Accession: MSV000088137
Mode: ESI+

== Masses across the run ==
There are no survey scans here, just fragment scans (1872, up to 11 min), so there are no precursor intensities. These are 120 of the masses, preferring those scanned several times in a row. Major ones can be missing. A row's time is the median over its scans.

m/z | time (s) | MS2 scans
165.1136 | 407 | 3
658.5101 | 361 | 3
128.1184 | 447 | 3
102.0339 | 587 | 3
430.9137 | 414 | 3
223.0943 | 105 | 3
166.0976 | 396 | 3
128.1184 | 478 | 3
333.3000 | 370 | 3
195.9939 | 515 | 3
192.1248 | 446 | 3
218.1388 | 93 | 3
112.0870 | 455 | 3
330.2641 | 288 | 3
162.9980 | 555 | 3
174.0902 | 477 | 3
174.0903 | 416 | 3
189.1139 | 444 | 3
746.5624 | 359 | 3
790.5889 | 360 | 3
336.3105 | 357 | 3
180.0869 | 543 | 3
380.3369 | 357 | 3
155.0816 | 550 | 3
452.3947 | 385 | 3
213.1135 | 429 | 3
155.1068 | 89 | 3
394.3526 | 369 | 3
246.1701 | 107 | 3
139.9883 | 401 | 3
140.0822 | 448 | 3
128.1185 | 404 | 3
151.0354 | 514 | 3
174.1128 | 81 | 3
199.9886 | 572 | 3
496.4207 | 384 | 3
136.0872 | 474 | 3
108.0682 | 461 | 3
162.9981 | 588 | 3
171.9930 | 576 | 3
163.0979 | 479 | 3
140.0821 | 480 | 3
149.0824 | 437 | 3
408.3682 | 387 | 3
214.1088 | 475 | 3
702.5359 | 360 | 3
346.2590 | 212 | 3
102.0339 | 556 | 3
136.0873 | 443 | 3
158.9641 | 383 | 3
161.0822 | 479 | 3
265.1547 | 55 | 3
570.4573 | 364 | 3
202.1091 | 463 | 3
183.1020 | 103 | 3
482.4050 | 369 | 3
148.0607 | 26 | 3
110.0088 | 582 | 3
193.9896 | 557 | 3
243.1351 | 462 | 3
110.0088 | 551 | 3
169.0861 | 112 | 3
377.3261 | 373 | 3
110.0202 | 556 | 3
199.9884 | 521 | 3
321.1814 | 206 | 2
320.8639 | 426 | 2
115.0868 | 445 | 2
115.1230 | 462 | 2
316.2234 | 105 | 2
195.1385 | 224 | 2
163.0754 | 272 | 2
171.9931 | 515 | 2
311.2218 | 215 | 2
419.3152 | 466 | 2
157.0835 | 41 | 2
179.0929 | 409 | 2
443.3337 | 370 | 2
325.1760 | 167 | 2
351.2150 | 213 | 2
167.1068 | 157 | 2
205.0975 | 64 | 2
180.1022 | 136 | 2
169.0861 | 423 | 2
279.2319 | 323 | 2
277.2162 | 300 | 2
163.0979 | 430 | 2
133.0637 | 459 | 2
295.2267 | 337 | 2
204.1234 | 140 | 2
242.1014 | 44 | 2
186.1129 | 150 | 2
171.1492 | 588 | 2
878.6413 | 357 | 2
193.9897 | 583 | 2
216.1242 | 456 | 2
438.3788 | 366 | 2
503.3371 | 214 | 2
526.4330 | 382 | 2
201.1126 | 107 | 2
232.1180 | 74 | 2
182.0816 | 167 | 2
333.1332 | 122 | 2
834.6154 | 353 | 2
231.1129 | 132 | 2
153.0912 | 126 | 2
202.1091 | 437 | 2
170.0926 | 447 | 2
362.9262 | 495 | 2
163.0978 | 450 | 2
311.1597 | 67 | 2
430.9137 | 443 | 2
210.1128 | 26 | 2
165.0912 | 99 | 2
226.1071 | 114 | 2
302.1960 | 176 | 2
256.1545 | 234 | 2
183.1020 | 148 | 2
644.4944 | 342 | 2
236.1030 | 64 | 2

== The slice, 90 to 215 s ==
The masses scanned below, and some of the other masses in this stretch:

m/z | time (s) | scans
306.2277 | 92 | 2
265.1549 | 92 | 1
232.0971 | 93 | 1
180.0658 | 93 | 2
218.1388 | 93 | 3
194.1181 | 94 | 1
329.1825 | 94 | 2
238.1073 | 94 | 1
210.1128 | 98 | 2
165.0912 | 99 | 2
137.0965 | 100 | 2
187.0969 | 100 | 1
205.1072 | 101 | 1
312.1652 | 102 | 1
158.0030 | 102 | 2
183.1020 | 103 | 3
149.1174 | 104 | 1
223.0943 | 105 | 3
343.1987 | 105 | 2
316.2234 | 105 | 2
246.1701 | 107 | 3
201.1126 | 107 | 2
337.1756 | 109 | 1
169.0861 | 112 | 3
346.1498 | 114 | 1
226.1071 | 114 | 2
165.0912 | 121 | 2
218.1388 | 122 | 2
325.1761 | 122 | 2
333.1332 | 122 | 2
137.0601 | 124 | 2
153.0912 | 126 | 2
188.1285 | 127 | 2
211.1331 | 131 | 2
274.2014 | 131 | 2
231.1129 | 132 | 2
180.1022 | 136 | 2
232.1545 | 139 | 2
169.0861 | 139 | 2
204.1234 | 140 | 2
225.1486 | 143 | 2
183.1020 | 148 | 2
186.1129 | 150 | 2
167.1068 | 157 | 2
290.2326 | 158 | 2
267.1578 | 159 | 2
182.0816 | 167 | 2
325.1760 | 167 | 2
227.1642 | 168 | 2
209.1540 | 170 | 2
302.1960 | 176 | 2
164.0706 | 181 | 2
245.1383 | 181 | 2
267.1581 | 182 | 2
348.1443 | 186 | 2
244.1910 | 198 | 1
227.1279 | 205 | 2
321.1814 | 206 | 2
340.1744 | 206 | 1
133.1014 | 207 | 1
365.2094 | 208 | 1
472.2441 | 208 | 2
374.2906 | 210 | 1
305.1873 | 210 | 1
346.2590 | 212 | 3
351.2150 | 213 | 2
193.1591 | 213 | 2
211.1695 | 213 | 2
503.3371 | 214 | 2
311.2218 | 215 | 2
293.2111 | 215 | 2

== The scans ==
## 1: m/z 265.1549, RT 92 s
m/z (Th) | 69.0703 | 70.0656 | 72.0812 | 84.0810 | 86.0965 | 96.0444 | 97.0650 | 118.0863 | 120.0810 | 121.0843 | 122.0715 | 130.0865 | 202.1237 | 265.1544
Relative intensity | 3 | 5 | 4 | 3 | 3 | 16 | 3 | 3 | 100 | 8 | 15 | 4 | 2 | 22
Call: C14H20N2O3, [M+H]+: Phenylalanylvaline or an isomer (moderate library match). c1(CC(N)C(=O)NC(C(=O)O)C(C)C)ccccc1. Class: Organic acids and derivatives / Carboxylic acids and derivatives.
Peak assignments:
m/z 70.0656 C4H8N+ loss of C10H13NO3
m/z 72.0812 C4H10N+ loss of C10H11NO3
m/z 84.0810 C5H10N+ loss of C9H11NO3
m/z 86.0965 C5H12N+ loss of C9H9NO3
m/z 118.0863 C5H12NO2+ loss of C9H9NO
m/z 120.0810 C8H10N+ loss of C6H11NO3
m/z 265.1544 precursor

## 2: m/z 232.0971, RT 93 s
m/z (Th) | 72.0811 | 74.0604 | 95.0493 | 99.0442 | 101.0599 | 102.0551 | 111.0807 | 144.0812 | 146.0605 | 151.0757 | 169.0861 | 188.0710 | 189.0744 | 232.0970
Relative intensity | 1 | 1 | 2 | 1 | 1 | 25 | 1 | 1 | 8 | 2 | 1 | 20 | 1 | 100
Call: The ion is C13H14NO3+.
Peak assignments:
m/z 74.0604 C3H8NO+ loss of C10H6O2
m/z 95.0493 C6H7O+ loss of C7H7NO2
m/z 99.0442 C5H7O2+ loss of C8H7NO
m/z 101.0599 C5H9O2+ loss of C8H5NO
m/z 102.0551 C4H8NO2+ loss of C9H6O
m/z 111.0807 C7H11O+ loss of C6H3NO2
m/z 144.0812 C10H10N+ loss of C3H4O3
m/z 146.0605 C9H8NO+ loss of C4H6O2
m/z 151.0757 C9H11O2+ loss of C4H3NO
m/z 188.0710 C11H10NO2+ loss of C2H4O
m/z 232.0970 precursor

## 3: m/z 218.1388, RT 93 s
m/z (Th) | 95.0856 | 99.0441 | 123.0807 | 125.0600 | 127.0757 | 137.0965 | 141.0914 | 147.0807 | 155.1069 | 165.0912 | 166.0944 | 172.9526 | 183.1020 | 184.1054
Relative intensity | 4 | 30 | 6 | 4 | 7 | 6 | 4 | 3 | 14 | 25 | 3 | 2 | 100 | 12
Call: Ion C10H20NO4+, likely [M+NH4]+ of C10H16O4; structure open.
Candidates for C10H16O4 [M+NH4]+, with the chance of each:
0.18 6,9-dioxo-decanoic acid, CC(=O)CCC(=O)CCCCC(=O)O
0.82 other
Peak assignments:
m/z 99.0441 C5H7O2+ loss of C5H13NO2
m/z 123.0807 C8H11O+
m/z 125.0600 C7H9O2+
m/z 127.0757 C7H11O2+ loss of C3H9NO2
m/z 137.0965 C9H13O+
m/z 141.0914 C8H13O2+ loss of C2H7NO2
m/z 155.1069 C9H15O2+ loss of CH5NO2
m/z 165.0912 C10H13O2+ loss of 2 H2O + NH3
m/z 183.1020 C10H15O3+ loss of H2O + NH3

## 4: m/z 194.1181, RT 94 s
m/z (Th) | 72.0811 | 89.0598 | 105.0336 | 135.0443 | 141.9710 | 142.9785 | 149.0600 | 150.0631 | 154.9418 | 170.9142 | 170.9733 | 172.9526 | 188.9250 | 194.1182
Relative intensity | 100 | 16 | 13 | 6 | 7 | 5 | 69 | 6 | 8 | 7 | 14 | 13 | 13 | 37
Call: Ion C11H16NO2+, likely [M+H]+ of C11H15NO2; structure open. Class: Benzene and substituted derivatives.
Candidates for C11H15NO2 [M+H]+, with the chance of each:
0.40 2-(Dimethylamino)ethyl benzoate, CN(C)CCOC(=O)c1ccccc1
0.60 other
Peak assignments:
m/z 72.0811 C4H10N+ loss of C7H6O2
m/z 105.0336 C7H5O+ loss of C4H11NO
m/z 135.0443 C8H7O2+ loss of C3H9N
m/z 149.0600 C9H9O2+ loss of C2H7N
m/z 194.1182 precursor

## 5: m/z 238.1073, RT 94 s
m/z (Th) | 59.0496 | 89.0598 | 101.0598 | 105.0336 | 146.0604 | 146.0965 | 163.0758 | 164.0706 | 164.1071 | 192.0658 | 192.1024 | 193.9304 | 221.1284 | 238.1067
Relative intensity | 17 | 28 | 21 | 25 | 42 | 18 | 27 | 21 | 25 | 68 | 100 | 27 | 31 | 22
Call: The ion is C12H16NO4+. May be an in-source fragment.
Peak assignments:
m/z 59.0496 C3H7O+ loss of C9H9NO3
m/z 89.0598 C4H9O2+ loss of C8H7NO2
m/z 101.0598 C5H9O2+ loss of C7H7NO2
m/z 105.0336 C7H5O+ loss of C5H11NO3
m/z 146.0604 C9H8NO+ loss of C3H8O3
m/z 146.0965 C10H12N+ loss of C2H4O4
m/z 163.0758 C10H11O2+ loss of C2H5NO2
m/z 164.0706 C9H10NO2+ loss of C3H6O2
m/z 164.1071 C10H14NO+ loss of C2H2O3
m/z 192.0658 C10H10NO3+ loss of C2H6O
m/z 192.1024 C11H14NO2+ loss of CH2O2
m/z 238.1067 precursor

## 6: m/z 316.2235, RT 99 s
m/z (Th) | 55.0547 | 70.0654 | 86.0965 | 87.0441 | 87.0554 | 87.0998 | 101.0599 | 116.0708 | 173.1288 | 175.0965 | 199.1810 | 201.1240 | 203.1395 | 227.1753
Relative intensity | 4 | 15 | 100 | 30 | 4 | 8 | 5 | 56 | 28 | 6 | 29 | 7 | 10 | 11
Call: Ion C15H30N3O4+, likely [M+H]+ of C15H29N3O4; structure open.
Peak assignments:
m/z 55.0547 C4H7+
m/z 70.0654 C4H8N+
m/z 86.0965 C5H12N+
m/z 87.0441 C4H7O2+
m/z 87.0554 C3H7N2O+
m/z 101.0599 C5H9O2+
m/z 116.0708 C5H10NO2+
m/z 173.1288 C8H17N2O2+ loss of C7H13NO2
m/z 175.0965 C8H15O4+ loss of C7H15N3
m/z 199.1810 C11H23N2O+ loss of C4H7NO3
m/z 201.1240 C9H17N2O3+ loss of C6H13NO
m/z 203.1395 C9H19N2O3+ loss of C6H11NO
m/z 227.1753 C12H23N2O2+ loss of C3H7NO2

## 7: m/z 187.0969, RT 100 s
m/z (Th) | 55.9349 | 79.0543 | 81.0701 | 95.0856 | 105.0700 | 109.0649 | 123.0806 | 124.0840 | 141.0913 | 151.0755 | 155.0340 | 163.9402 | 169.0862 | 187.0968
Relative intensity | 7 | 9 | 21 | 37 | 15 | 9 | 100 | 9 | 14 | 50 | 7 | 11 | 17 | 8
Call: The ion is C9H15O4+.
Peak assignments:
m/z 79.0543 C6H7+ loss of C3H8O4
m/z 81.0701 C6H9+ loss of C3H6O4
m/z 95.0856 C7H11+ loss of C2H4O4
m/z 105.0700 C8H9+
m/z 109.0649 C7H9O+ loss of C2H6O3
m/z 123.0806 C8H11O+ loss of CH2O2 + H2O
m/z 141.0913 C8H13O2+ loss of CH2O2
m/z 151.0755 C9H11O2+ loss of 2 H2O
m/z 169.0862 C9H13O3+ loss of H2O
m/z 187.0968 precursor

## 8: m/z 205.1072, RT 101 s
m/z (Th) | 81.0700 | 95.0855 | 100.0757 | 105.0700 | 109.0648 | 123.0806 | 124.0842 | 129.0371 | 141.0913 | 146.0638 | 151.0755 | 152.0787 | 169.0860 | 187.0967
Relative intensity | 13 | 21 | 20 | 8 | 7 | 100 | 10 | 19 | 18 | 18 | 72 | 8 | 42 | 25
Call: Ion C9H17O5+, likely [M+H]+ of C9H16O5; structure open.
Peak assignments:
m/z 81.0700 C6H9+ loss of C3H8O5
m/z 95.0855 C7H11+ loss of C2H6O5
m/z 105.0700 C8H9+
m/z 109.0648 C7H9O+
m/z 123.0806 C8H11O+
m/z 141.0913 C8H13O2+ loss of CH2O2 + H2O
m/z 151.0755 C9H11O2+ loss of 3 H2O
m/z 169.0860 C9H13O3+ loss of 2 H2O
m/z 187.0967 C9H15O4+ loss of H2O

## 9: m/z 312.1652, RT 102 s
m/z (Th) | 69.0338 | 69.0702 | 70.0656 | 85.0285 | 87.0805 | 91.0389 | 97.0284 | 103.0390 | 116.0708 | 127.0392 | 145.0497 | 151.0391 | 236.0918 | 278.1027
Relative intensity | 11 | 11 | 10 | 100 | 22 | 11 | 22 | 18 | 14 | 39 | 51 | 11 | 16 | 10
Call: Ion C12H26NO8+, likely [M+NH4]+ of C12H22O8; structure open.
Peak assignments:
m/z 69.0338 C4H5O+
m/z 69.0702 C5H9+
m/z 85.0285 C4H5O2+
m/z 87.0805 C5H11O+
m/z 91.0389 C3H7O3+
m/z 97.0284 C5H5O2+
m/z 103.0390 C4H7O3+
m/z 127.0392 C6H7O3+
m/z 145.0497 C6H9O4+
m/z 151.0391 C8H7O3+

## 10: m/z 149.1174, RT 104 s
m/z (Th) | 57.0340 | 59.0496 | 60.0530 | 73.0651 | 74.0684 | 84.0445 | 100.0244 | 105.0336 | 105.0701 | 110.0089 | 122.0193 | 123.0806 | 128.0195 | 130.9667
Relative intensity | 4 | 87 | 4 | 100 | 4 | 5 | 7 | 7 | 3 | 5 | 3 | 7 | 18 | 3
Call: Ion C7H17O3+, likely [M+H]+ of C7H16O3; structure open. Class: Organooxygen compounds.
Peak assignments:
m/z 59.0496 C3H7O+ loss of C4H10O2
m/z 73.0651 C4H9O+ loss of C3H8O2

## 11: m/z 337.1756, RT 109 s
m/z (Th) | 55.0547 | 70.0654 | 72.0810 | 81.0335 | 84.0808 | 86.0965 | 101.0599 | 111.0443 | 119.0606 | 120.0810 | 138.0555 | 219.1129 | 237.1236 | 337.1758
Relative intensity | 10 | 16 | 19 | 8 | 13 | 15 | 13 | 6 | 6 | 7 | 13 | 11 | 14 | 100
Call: Best ion formula, uncertain: C17H25N2O5+. Another ion of the same compound would help confirm this.
Peak assignments:
m/z 55.0547 C4H7+
m/z 70.0654 C4H8N+
m/z 72.0810 C4H10N+
m/z 81.0335 C5H5O+
m/z 84.0808 C5H10N+
m/z 86.0965 C5H12N+
m/z 101.0599 C5H9O2+
m/z 111.0443 C6H7O2+
m/z 119.0606 C7H7N2+
m/z 120.0810 C8H10N+
m/z 138.0555 C7H8NO2+ loss of C10H17NO3
m/z 219.1129 C12H15N2O2+ loss of C5H10O3
m/z 237.1236 C12H17N2O3+ loss of C5H8O2
m/z 337.1758 precursor

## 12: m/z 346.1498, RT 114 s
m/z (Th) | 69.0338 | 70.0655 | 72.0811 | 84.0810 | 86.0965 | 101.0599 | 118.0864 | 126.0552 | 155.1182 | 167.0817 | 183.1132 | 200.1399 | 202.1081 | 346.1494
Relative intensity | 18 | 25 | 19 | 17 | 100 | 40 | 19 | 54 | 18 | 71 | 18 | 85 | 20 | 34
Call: Low-mass fragments fit 167.0817 C8H11N2O2+, 155.1182 C8H15N2O+, 126.0552 C6H8NO2+, 118.0864 C5H12NO2+, 101.0599 C5H9O2+, 86.0965 C5H12N+, 84.0810 C5H10N+, 72.0811 C4H10N+, 70.0655 C4H8N+, 69.0338 C4H5O+. Often a marker: 86.0965 (leucine or isoleucine immonium), 84.0810 (lysine or pipecolate immonium), 70.0655 (proline immonium); isomers are possible.

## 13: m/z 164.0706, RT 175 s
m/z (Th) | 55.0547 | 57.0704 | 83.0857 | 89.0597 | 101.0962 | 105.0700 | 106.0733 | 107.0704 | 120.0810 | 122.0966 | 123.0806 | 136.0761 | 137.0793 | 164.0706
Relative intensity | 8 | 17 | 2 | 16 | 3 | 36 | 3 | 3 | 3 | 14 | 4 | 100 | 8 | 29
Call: The ion is C9H10NO2+. May be an in-source fragment.
Peak assignments:
m/z 55.0547 C4H7+ loss of C5H3NO2
m/z 105.0700 C8H9+ loss of CHNO2
m/z 136.0761 C8H10NO+ loss of CO
m/z 164.0706 precursor

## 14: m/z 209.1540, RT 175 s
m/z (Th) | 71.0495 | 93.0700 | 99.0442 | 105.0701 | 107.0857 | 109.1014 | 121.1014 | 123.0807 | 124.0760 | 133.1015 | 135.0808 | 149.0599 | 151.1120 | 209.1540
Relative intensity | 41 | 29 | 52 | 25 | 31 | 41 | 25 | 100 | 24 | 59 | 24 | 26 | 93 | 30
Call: The ion is C13H21O2+.
Peak assignments:
m/z 71.0495 C4H7O+ loss of C9H14O
m/z 93.0700 C7H9+ loss of C6H12O2
m/z 99.0442 C5H7O2+ loss of C8H14
m/z 105.0701 C8H9+ loss of C5H12O2
m/z 107.0857 C8H11+ loss of C5H10O2
m/z 109.1014 C8H13+ loss of C5H8O2
m/z 121.1014 C9H13+ loss of C4H8O2
m/z 123.0807 C8H11O+ loss of C5H10O
m/z 133.1015 C10H13+ loss of C3H8O2
m/z 135.0808 C9H11O+ loss of C4H10O
m/z 151.1120 C10H15O+ loss of C3H6O
m/z 209.1540 precursor

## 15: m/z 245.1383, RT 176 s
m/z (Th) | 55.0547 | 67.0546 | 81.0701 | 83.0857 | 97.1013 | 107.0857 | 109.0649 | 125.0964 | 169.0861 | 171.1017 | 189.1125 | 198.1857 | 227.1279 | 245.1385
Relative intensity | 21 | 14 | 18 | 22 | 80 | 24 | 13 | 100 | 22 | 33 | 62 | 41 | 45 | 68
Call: The ion is C12H21O5+.
Peak assignments:
m/z 55.0547 C4H7+ loss of C8H14O5
m/z 67.0546 C5H7+ loss of C7H14O5
m/z 81.0701 C6H9+ loss of C6H12O5
m/z 83.0857 C6H11+ loss of C6H10O5
m/z 97.1013 C7H13+ loss of C5H8O5
m/z 107.0857 C8H11+ loss of C4H10O5
m/z 109.0649 C7H9O+ loss of C5H12O4
m/z 125.0964 C8H13O+ loss of C4H8O4
m/z 169.0861 C9H13O3+ loss of C3H8O2
m/z 171.1017 C9H15O3+ loss of C3H6O2
m/z 189.1125 C9H17O4+ loss of C3H4O
m/z 227.1279 C12H19O4+ loss of H2O
m/z 245.1385 precursor

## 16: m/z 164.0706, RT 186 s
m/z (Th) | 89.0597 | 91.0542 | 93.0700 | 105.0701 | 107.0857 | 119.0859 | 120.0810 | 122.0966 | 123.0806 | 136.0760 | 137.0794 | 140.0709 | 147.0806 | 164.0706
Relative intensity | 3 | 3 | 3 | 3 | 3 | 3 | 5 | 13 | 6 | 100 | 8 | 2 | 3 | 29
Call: The ion is C9H10NO2+.
Candidates for C9H11NO3 [M+H-H2O]+, with the chance of each:
0.15 Tyrosine, NC(Cc1ccc(O)cc1)C(=O)O
0.05 2-(2-imino-6-oxocyclohexylidene)propanoic acid, CC(C(=O)O)=C1C(=N)CCCC1=O
0.04 CC(=O)c1c(CO)cnc(C)c1O
0.03 3-Hydroxyphenylalanine, NC(Cc1cccc(O)c1)C(=O)O
0.73 other
Peak assignments:
m/z 120.0810 C8H10N+ loss of CO2
m/z 136.0760 C8H10NO+ loss of CO
m/z 164.0706 precursor

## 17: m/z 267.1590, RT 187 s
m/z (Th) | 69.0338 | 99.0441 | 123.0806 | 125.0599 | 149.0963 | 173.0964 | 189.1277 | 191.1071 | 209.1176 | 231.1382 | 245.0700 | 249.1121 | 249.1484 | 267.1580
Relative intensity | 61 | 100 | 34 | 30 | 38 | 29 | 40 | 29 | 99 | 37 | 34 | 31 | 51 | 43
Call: The ion is C15H23O4+.
Peak assignments:
m/z 69.0338 C4H5O+ loss of C11H18O3
m/z 99.0441 C5H7O2+ loss of C10H16O2
m/z 123.0806 C8H11O+ loss of C7H12O3
m/z 125.0599 C7H9O2+ loss of C8H14O2
m/z 149.0963 C10H13O+ loss of C5H10O3
m/z 173.0964 C12H13O+
m/z 189.1277 C13H17O+ loss of C2H6O3
m/z 191.1071 C12H15O2+ loss of C3H8O2
m/z 209.1176 C12H17O3+ loss of C3H6O
m/z 231.1382 C15H19O2+ loss of 2 H2O
m/z 249.1484 C15H21O3+ loss of H2O
m/z 267.1580 precursor

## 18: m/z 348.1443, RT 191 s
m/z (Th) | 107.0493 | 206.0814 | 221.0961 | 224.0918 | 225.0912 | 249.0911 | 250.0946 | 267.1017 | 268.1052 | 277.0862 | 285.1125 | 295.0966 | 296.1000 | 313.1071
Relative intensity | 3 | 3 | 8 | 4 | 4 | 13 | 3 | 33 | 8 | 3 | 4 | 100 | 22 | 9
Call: Ion C18H22NO6+, likely [M+NH4]+ of C18H18O6; structure open.
Candidates for C18H18O6 [M+NH4]+, with the chance of each:
0.21 O=C(O)CCc1ccc(O)c(-c2cc(CCC(=O)O)ccc2O)c1
0.05 2,2-bis(3-hydroxyphenyl)hexanedioic acid, O=C(O)CCCC(C(=O)O)(c1cccc(O)c1)c1cccc(O)c1
0.74 other
Peak assignments:
m/z 221.0961 C16H13O+
m/z 225.0912 C15H13O2+ loss of C3H9NO4
m/z 249.0911 C17H13O2+
m/z 267.1017 C17H15O3+
m/z 295.0966 C18H15O4+ loss of 2 H2O + NH3
m/z 313.1071 C18H17O5+ loss of H2O + NH3

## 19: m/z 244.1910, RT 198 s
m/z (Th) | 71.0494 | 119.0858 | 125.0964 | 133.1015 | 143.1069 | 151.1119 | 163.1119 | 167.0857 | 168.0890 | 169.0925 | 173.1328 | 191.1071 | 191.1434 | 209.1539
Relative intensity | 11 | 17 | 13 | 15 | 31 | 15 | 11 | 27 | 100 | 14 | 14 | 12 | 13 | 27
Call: Ion C13H26NO3+, likely [M+NH4]+ of C13H22O3; structure open.
Peak assignments:
m/z 71.0494 C4H7O+ loss of C9H19NO2
m/z 119.0858 C9H11+
m/z 125.0964 C8H13O+ loss of C5H13NO2
m/z 133.1015 C10H13+
m/z 143.1069 C8H15O2+ loss of C5H11NO
m/z 151.1119 C10H15O+
m/z 163.1119 C11H15O+
m/z 173.1328 C13H17+
m/z 191.1434 C13H19O+ loss of 2 H2O + NH3
m/z 209.1539 C13H21O2+ loss of H2O + NH3

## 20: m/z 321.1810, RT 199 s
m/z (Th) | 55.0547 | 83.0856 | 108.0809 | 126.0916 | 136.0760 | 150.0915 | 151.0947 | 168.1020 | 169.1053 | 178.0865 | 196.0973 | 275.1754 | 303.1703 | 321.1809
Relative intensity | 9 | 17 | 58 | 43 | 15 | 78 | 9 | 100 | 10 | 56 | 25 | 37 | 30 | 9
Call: The ion is C17H25N2O4+.
Peak assignments:
m/z 55.0547 C4H7+
m/z 83.0856 C6H11+
m/z 108.0809 C7H10N+
m/z 126.0916 C7H12NO+ loss of C10H13NO3
m/z 136.0760 C8H10NO+ loss of C9H15NO3
m/z 150.0915 C9H12NO+ loss of C8H13NO3
m/z 168.1020 C9H14NO2+ loss of C8H11NO2
m/z 178.0865 C10H12NO2+ loss of C7H13NO2
m/z 196.0973 C10H14NO3+ loss of C7H11NO
m/z 275.1754 C16H23N2O2+ loss of CH2O2
m/z 303.1703 C17H23N2O3+ loss of H2O
m/z 321.1809 precursor

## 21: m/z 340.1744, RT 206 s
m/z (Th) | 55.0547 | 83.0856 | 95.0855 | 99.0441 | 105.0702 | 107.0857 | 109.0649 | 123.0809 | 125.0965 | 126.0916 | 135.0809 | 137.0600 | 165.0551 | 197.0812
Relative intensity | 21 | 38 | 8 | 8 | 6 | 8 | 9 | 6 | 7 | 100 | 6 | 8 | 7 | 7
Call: Best ion formula, uncertain: C15H27NNaO6+. Another ion of the same compound would help confirm this.
Peak assignments:
m/z 55.0547 C4H7+
m/z 83.0856 C6H11+
m/z 95.0855 C7H11+
m/z 99.0441 C5H7O2+
m/z 105.0702 C8H9+
m/z 107.0857 C8H11+
m/z 109.0649 C7H9O+
m/z 123.0809 C8H11O+
m/z 125.0965 C8H13O+
m/z 126.0916 C7H12NO+
m/z 135.0809 C9H11O+
m/z 137.0600 C8H9O2+
m/z 165.0551 C9H9O3+
m/z 197.0812 C10H13O4+

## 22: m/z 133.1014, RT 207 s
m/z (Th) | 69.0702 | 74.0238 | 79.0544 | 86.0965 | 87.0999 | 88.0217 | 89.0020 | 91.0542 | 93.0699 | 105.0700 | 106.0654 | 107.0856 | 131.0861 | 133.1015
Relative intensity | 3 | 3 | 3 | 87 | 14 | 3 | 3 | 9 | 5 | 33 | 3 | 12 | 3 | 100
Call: Losses from the precursor: C2H4 to 105.0700, C3H6 to 91.0542. Low-mass fragments fit 107.0856 C8H11+, 105.0700 C8H9+, 93.0699 C7H9+, 91.0542 C7H7+.

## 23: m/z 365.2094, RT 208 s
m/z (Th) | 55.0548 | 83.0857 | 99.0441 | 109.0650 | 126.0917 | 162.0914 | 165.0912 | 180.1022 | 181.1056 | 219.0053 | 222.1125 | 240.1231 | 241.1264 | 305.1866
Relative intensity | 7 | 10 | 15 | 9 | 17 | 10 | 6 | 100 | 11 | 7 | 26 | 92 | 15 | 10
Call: Low-mass fragments fit 126.0917 C7H12NO+, 109.0650 C7H9O+, 99.0441 C5H7O2+, 83.0857 C6H11+, 55.0548 C4H7+.

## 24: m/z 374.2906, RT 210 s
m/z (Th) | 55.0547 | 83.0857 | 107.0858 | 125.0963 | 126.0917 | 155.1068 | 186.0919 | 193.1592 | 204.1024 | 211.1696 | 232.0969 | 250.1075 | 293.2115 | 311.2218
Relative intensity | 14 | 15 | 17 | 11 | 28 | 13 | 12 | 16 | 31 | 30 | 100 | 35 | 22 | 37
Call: Best ion formula, uncertain: C20H40NO5+.
Peak assignments:
m/z 55.0547 C4H7+
m/z 83.0857 C6H11+
m/z 107.0858 C8H11+
m/z 125.0963 C8H13O+
m/z 155.1068 C9H15O2+
m/z 193.1592 C13H21O+
m/z 211.1696 C13H23O2+ loss of C7H17NO3
m/z 293.2115 C18H29O3+
m/z 311.2218 C18H31O4+

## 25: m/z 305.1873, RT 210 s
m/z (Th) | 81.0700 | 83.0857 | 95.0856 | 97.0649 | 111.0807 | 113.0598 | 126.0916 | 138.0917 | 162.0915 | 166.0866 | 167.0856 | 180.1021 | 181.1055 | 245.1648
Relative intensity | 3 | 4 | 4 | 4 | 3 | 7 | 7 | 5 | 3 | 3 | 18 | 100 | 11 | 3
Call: Low-mass fragments fit 126.0916 C7H12NO+, 113.0598 C6H9O2+.

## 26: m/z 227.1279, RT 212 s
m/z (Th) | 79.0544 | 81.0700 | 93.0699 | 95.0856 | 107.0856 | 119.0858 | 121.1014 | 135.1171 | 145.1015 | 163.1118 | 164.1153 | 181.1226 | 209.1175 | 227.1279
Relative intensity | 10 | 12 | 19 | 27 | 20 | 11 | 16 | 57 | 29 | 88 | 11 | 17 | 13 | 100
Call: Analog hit: Dodecanedioic acid | O=C(O)CCCCCCCCCCC(=O)O | [M+H]+ | delta -4.0313 | -H4. That gives C12H18O4 ([M+H]+). Treat the relationship as a lead only.
Peak assignments:
m/z 79.0544 C6H7+ loss of C6H12O4
m/z 81.0700 C6H9+ loss of C6H10O4
m/z 93.0699 C7H9+ loss of C5H10O4
m/z 95.0856 C7H11+ loss of C5H8O4
m/z 107.0856 C8H11+ loss of C4H8O4
m/z 119.0858 C9H11+ loss of C3H8O4
m/z 121.1014 C9H13+ loss of C3H6O4
m/z 135.1171 C10H15+ loss of C2H4O4
m/z 145.1015 C11H13+
m/z 163.1118 C11H15O+ loss of CH2O2 + H2O
m/z 181.1226 C11H17O2+ loss of CH2O2
m/z 209.1175 C12H17O3+ loss of H2O
m/z 227.1279 precursor

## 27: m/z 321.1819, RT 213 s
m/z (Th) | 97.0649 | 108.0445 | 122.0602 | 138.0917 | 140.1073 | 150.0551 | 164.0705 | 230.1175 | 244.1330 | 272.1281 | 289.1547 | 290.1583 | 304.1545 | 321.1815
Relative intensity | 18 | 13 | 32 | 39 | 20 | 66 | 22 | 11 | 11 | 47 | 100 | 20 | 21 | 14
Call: Ion C17H25N2O4+, likely [M+H]+ of C17H24N2O4; structure open.
Peak assignments:
m/z 97.0649 C6H9O+
m/z 108.0445 C6H6NO+
m/z 122.0602 C7H8NO+ loss of C10H17NO3
m/z 138.0917 C8H12NO+ loss of C9H13NO3
m/z 140.1073 C8H14NO+ loss of C9H11NO3
m/z 150.0551 C8H8NO2+ loss of C9H17NO2
m/z 164.0705 C9H10NO2+ loss of C8H15NO2
m/z 230.1175 C14H16NO2+ loss of C3H9NO2
m/z 244.1330 C15H18NO2+ loss of C2H7NO2
m/z 272.1281 C16H18NO3+
m/z 289.1547 C16H21N2O3+ loss of CH4O
m/z 304.1545 C17H22NO4+ loss of NH3
m/z 321.1815 precursor

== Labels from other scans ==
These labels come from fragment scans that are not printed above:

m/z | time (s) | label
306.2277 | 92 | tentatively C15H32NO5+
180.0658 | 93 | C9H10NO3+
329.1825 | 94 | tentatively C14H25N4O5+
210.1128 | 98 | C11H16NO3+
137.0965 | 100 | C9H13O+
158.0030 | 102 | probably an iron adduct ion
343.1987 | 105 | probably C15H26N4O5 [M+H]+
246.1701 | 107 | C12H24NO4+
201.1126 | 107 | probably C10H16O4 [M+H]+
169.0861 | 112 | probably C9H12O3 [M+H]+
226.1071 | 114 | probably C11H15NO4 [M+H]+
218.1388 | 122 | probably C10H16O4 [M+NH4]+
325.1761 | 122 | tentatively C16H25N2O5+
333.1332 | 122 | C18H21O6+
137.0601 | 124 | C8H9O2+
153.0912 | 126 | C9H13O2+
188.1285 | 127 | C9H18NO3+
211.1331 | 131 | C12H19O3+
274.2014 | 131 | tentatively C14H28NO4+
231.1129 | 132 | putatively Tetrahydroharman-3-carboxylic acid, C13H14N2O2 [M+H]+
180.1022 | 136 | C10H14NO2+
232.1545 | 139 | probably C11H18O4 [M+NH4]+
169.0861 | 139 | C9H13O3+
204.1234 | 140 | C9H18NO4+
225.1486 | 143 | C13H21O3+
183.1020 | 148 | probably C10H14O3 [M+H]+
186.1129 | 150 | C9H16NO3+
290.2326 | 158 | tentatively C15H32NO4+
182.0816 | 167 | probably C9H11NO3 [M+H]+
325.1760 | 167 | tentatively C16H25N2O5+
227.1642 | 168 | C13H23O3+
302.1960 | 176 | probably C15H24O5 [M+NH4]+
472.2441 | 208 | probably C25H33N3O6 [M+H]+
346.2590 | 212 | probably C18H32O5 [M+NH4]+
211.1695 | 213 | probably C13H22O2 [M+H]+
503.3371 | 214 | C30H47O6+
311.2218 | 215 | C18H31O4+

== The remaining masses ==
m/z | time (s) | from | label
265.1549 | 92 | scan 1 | tentatively Phenylalanylvaline or an isomer, C14H20N2O3 [M+H]+
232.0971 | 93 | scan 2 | C13H14NO3+
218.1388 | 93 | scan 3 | probably C10H16O4 [M+NH4]+
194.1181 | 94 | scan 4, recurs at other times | probably C11H15NO2 [M+H]+ (perhaps background, or a peak's tail)
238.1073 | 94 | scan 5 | C12H16NO4+
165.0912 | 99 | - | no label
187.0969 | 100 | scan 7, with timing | probably [M+H-H2O]+ of the molecule that gives 205.1072 (C9H16O5)
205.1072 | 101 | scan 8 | probably C9H16O5 [M+H]+
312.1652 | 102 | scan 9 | probably C12H22O8 [M+NH4]+
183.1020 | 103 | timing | probably [M+H-H2O]+ of the molecule that gives 201.1126 (C10H16O4)
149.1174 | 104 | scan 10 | probably C7H16O3 [M+H]+
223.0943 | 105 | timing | probably [M+Na]+ of the molecule that gives 201.1126 (C10H16O4)
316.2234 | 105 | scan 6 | probably C15H29N3O4 [M+H]+
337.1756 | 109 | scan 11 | tentatively C17H25N2O5+
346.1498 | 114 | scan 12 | no label
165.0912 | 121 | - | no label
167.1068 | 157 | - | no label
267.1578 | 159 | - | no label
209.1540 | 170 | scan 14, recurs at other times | C13H21O2+ (perhaps background, or a peak's tail)
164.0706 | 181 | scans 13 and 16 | C9H10NO2+
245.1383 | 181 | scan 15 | C12H21O5+
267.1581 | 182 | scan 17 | C15H23O4+
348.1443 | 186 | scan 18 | probably C18H18O6 [M+NH4]+
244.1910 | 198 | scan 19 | probably C13H22O3 [M+NH4]+
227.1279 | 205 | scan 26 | probably C12H18O4 [M+H]+
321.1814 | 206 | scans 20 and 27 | probably C17H24N2O4 [M+H]+
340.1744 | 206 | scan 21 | tentatively C15H27NNaO6+
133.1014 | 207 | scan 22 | no label
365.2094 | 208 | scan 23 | no label
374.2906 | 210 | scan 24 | tentatively C20H40NO5+
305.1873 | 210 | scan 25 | no label
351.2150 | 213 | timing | probably [M+Na]+ of the molecule that gives 346.2590 (C18H32O5)
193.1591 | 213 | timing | probably [M+H-H2O]+ of the molecule that gives 211.1695 (C13H22O2)
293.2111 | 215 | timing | probably [M+H-2H2O]+ of the molecule that gives 346.2590 (C18H32O5)

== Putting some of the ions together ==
- At 101 s, 2 masses probably come from one molecule, C9H16O5: 205.1072 [M+H]+ and 187.0969 [M+H-H2O]+.
- At 107 s, 3 masses probably come from one molecule, C10H16O4: 201.1126 [M+H]+, 223.0943 [M+Na]+ and 183.1020 [M+H-H2O]+.
- At 212 s, 3 masses probably come from one molecule, C18H32O5: 346.2590 [M+NH4]+, 351.2150 [M+Na]+ and 293.2111 [M+H-2H2O]+.
- At 213 s, 2 masses probably come from one molecule, C13H22O2: 211.1695 [M+H]+ and 193.1591 [M+H-H2O]+.